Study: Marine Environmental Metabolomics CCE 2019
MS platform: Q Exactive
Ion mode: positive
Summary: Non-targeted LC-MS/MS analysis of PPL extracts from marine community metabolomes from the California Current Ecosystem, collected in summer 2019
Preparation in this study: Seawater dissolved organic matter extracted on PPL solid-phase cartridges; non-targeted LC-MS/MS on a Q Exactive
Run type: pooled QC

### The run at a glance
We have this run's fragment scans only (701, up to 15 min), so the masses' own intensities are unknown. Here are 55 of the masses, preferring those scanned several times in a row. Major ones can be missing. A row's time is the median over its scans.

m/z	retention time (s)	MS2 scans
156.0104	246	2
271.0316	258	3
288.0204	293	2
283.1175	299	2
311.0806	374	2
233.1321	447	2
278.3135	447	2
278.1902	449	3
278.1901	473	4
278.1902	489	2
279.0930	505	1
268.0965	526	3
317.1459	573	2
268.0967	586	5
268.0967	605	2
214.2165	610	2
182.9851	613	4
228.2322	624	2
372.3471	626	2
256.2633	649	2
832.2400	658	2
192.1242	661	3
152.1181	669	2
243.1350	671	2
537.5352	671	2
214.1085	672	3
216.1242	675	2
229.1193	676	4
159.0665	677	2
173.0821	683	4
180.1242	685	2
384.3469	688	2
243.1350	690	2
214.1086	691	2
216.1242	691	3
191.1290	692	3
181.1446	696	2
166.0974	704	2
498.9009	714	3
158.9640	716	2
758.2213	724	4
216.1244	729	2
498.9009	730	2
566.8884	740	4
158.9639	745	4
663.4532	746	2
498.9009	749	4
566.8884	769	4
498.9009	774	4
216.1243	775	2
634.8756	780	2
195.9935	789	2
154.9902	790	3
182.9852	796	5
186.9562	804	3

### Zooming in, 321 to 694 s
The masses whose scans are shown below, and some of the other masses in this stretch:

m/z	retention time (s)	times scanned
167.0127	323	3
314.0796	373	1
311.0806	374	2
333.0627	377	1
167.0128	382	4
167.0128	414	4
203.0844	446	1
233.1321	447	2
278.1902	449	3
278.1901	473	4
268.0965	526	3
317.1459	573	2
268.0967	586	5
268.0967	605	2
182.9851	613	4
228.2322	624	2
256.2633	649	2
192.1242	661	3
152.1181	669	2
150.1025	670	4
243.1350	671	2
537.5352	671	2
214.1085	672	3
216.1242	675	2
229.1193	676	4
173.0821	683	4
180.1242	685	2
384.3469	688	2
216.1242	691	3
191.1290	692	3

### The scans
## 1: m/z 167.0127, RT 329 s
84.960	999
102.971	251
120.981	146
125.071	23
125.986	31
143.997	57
Likely inorganic or metal-containing ion. Confidence 0.80.

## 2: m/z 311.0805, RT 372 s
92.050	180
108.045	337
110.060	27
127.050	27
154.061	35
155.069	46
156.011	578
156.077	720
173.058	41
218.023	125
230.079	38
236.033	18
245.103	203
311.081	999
[M+H]+ of C12H14N4O4S, probably Sulfadimethoxine, COc1cc(NS(=O)(=O)c2ccc(N)cc2)nc(OC)n1. Confidence 0.79.
Candidates for C12H14N4O4S [M+H]+, with the chance of each: Sulfadimethoxine, COc1cc(NS(=O)(=O)c2ccc(N)cc2)nc(OC)n1: 0.79; sulphamoprine, COc1cc(OC)nc(NS(=O)(=O)c2ccc(N)cc2)n1: 0.09; Sulfadoxine, COc1ncnc(NS(=O)(=O)c2ccc(N)cc2)c1OC: 0.05; not listed: 0.07
Fragment ions: m/z 92.050 C6H6N+ (*c1ccc(N)cc1); m/z 108.045 C6H6NO+; m/z 154.061 C6H8N3O2+ (*Nc1cc(OC)nc(OC)n1); m/z 156.011 C6H6NO2S+ (*S(=O)(=O)c1ccc(N)cc1); m/z 156.077 C6H10N3O2+ (*Nc1cc(OC)nc(OC)n1); m/z 218.023 C6H8N3O4S+ (*S(=O)(=O)Nc1cc(OC)nc(OC)n1); m/z 311.081 C12H15N4O4S+ (precursor)

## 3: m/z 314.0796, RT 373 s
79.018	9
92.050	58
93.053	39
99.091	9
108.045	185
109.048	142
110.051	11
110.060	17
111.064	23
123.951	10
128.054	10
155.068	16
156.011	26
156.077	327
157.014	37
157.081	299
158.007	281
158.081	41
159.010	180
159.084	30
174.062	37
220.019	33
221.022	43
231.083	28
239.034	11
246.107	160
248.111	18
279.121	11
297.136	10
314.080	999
By mass alone: 157.014 C6H5O5+, 156.077 C6H10N3O2+, 110.060 C6H8NO+, 108.045 C6H6NO+, 92.050 C6H6N+. No confident formula. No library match.

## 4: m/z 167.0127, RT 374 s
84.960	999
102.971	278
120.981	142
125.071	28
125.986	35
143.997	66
Likely inorganic or metal-containing ion. Confidence 0.80.

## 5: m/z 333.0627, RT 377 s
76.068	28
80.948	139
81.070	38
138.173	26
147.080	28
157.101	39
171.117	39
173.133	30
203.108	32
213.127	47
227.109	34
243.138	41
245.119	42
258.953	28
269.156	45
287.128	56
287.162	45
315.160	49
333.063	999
Comes out with scan 2, and together they fit one molecule, C12H14N4O4S, as [M+H]+ there and [M+Na]+ here. So this ion is probably C12H14N4NaO4S+.

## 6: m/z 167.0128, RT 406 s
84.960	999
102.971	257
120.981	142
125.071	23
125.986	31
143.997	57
Likely inorganic or metal-containing ion. Confidence 0.80.

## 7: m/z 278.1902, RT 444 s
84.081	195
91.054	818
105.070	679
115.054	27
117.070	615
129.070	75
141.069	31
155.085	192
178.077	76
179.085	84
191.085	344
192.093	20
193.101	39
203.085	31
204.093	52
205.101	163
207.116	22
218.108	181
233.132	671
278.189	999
By mass alone: 105.070 C8H9+, 91.054 C7H7+, 84.081 C5H10N+. Often a marker: 91.054 (benzyl or tropylium), 84.081 (lysine or pipecolate immonium); isomers are possible. No confident formula. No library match.

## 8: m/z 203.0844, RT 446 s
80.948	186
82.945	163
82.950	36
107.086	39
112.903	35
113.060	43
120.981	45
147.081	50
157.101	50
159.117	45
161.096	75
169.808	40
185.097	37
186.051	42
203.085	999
By mass alone: 113.060 C6H9O2+, 107.086 C8H11+. No confident formula. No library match.

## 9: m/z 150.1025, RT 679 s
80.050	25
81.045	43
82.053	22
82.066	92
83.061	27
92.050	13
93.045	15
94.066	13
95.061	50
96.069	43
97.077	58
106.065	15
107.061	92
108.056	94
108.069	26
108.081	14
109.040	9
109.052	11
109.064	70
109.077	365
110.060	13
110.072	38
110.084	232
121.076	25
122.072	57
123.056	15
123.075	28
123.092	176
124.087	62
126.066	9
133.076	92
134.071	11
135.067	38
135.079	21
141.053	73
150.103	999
Ion formula C8H12N3+; adduct and structure open. Confidence 0.99.
Fragment ions: m/z 80.050 C5H6N+ (loss of C3H6N2); m/z 81.045 C4H5N2+ (loss of C4H7N); m/z 82.066 C5H8N+ (loss of C3H4N2); m/z 83.061 C4H7N2+ (loss of C4H5N); m/z 95.061 C5H7N2+ (loss of C3H5N); m/z 97.077 C5H9N2+ (loss of C3H3N); m/z 106.065 C7H8N+ (loss of CH4N2); m/z 107.061 C6H7N2+ (loss of C2H5N); m/z 108.056 C5H6N3+ (loss of C3H6); m/z 109.064 C5H7N3+•; m/z 109.077 C6H9N2+ (loss of C2H3N); m/z 110.072 C5H8N3+ (loss of C3H4); m/z 121.076 C7H9N2+ (loss of CH3N); m/z 122.072 C6H8N3+ (loss of C2H4); m/z 123.092 C7H11N2+ (loss of HCN); m/z 124.087 C6H10N3+ (loss of C2H2); m/z 133.076 C8H9N2+ (loss of NH3); m/z 150.103 C8H12N3+ (precursor)

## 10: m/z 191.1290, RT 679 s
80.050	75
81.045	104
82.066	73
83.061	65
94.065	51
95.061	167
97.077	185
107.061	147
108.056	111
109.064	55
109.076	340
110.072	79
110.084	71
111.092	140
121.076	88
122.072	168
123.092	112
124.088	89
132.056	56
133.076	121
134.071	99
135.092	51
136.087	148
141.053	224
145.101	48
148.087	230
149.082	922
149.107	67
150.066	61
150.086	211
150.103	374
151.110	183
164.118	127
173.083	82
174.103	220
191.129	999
Ion formula C10H15N4+; adduct and structure open. Confidence 0.99.
Fragment ions: m/z 80.050 C5H6N+ (loss of C5H9N3); m/z 81.045 C4H5N2+ (loss of C6H10N2); m/z 82.066 C5H8N+ (loss of C5H7N3); m/z 83.061 C4H7N2+ (loss of C6H8N2); m/z 94.065 C6H8N+ (loss of C4H7N3); m/z 95.061 C5H7N2+ (loss of C5H8N2); m/z 97.077 C5H9N2+ (loss of C5H6N2); m/z 107.061 C6H7N2+ (loss of C4H8N2); m/z 108.056 C5H6N3+ (loss of C5H9N); m/z 109.076 C6H9N2+ (loss of C4H6N2); m/z 110.072 C5H8N3+ (loss of C5H7N); m/z 111.092 C6H11N2+ (loss of C4H4N2); m/z 121.076 C7H9N2+ (loss of C3H6N2); m/z 122.072 C6H8N3+ (loss of C4H7N); m/z 123.092 C7H11N2+ (loss of C3H4N2); m/z 124.088 C6H10N3+ (loss of C4H5N); m/z 132.056 C7H6N3+ (loss of C3H9N); m/z 133.076 C8H9N2+ (loss of C2H6N2); m/z 134.071 C7H8N3+ (loss of C3H7N); m/z 135.092 C8H11N2+ (loss of C2H4N2); m/z 136.087 C7H10N3+ (loss of C3H5N); m/z 148.087 C8H10N3+ (loss of C2H5N); m/z 149.082 C7H9N4+ (loss of C3H6); m/z 149.107 C9H13N2+ (loss of CH2N2); m/z 150.103 C8H12N3+ (loss of C2H3N); m/z 151.110 C8H13N3+•; m/z 164.118 C9H14N3+ (loss of HCN); m/z 174.103 C10H12N3+ (loss of NH3); m/z 191.129 C10H15N4+ (precursor)

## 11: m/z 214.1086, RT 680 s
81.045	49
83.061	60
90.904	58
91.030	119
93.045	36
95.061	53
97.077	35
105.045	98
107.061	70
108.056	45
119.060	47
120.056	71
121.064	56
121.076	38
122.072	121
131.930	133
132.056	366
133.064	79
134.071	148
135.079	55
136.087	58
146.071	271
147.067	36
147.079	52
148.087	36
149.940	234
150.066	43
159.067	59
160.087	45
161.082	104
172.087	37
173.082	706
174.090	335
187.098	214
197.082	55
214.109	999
Ion formula C11H12N5+; adduct and structure open. Confidence 1.00.
Fragment ions: m/z 81.045 C4H5N2+ (loss of C7H7N3); m/z 83.061 C4H7N2+ (loss of C7H5N3); m/z 91.030 C5H3N2+ (loss of C6H9N3); m/z 93.045 C5H5N2+ (loss of C6H7N3); m/z 95.061 C5H7N2+ (loss of C6H5N3); m/z 97.077 C5H9N2+ (loss of C6H3N3); m/z 105.045 C6H5N2+ (loss of C5H7N3); m/z 107.061 C6H7N2+ (loss of C5H5N3); m/z 108.056 C5H6N3+ (loss of C6H6N2); m/z 119.060 C7H7N2+ (loss of C4H5N3); m/z 120.056 C6H6N3+ (loss of C5H6N2); m/z 121.076 C7H9N2+ (loss of C4H3N3); m/z 122.072 C6H8N3+ (loss of C5H4N2); m/z 132.056 C7H6N3+ (loss of C4H6N2); m/z 133.064 C7H7N3+•; m/z 134.071 C7H8N3+ (loss of C4H4N2); m/z 136.087 C7H10N3+ (loss of C4H2N2); m/z 146.071 C8H8N3+ (loss of C3H4N2); m/z 147.067 C7H7N4+ (loss of C4H5N); m/z 148.087 C8H10N3+ (loss of C3H2N2); m/z 159.067 C8H7N4+ (loss of C3H5N); m/z 160.087 C9H10N3+ (loss of C2H2N2); m/z 161.082 C8H9N4+ (loss of C3H3N); m/z 172.087 C10H10N3+ (loss of CH2N2); m/z 173.082 C9H9N4+ (loss of C2H3N); m/z 174.090 C9H10N4+•; m/z 187.098 C10H11N4+ (loss of HCN); m/z 197.082 C11H9N4+ (loss of NH3); m/z 214.109 C11H12N5+ (precursor)

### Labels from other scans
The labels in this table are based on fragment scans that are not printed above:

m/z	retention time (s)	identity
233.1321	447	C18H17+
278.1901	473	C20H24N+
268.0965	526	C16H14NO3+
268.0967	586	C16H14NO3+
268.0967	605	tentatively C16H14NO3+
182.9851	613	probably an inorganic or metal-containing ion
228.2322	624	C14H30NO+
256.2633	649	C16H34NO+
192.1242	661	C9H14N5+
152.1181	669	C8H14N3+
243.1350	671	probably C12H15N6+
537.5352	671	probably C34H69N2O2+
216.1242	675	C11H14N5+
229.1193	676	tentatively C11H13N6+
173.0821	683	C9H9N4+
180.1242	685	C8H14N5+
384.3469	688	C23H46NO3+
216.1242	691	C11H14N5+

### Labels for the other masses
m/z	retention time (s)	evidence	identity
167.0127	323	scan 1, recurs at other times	probably an inorganic or metal-containing ion (perhaps background, or a peak's tail)
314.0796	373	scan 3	unlabelled
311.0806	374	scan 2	likely Sulfadimethoxine, C12H14N4O4S [M+H]+, often an added standard
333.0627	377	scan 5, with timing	probably [M+Na]+ of the molecule that gives 311.0806 (likely Sulfadimethoxine), often an added standard
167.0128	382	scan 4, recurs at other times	probably an inorganic or metal-containing ion (perhaps background, or a peak's tail)
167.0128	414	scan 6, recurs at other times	probably an inorganic or metal-containing ion (perhaps background, or a peak's tail)
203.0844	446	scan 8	unlabelled
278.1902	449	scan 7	unlabelled
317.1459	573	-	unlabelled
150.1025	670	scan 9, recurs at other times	C8H12N3+ (perhaps background, or a peak's tail)
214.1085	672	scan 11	C11H12N5+
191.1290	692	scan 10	C10H15N4+

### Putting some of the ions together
- At 374 s, 2 masses probably come from one molecule, likely Sulfadimethoxine (C12H14N4O4S), often an added standard: 311.0806 [M+H]+ and 333.0627 [M+Na]+.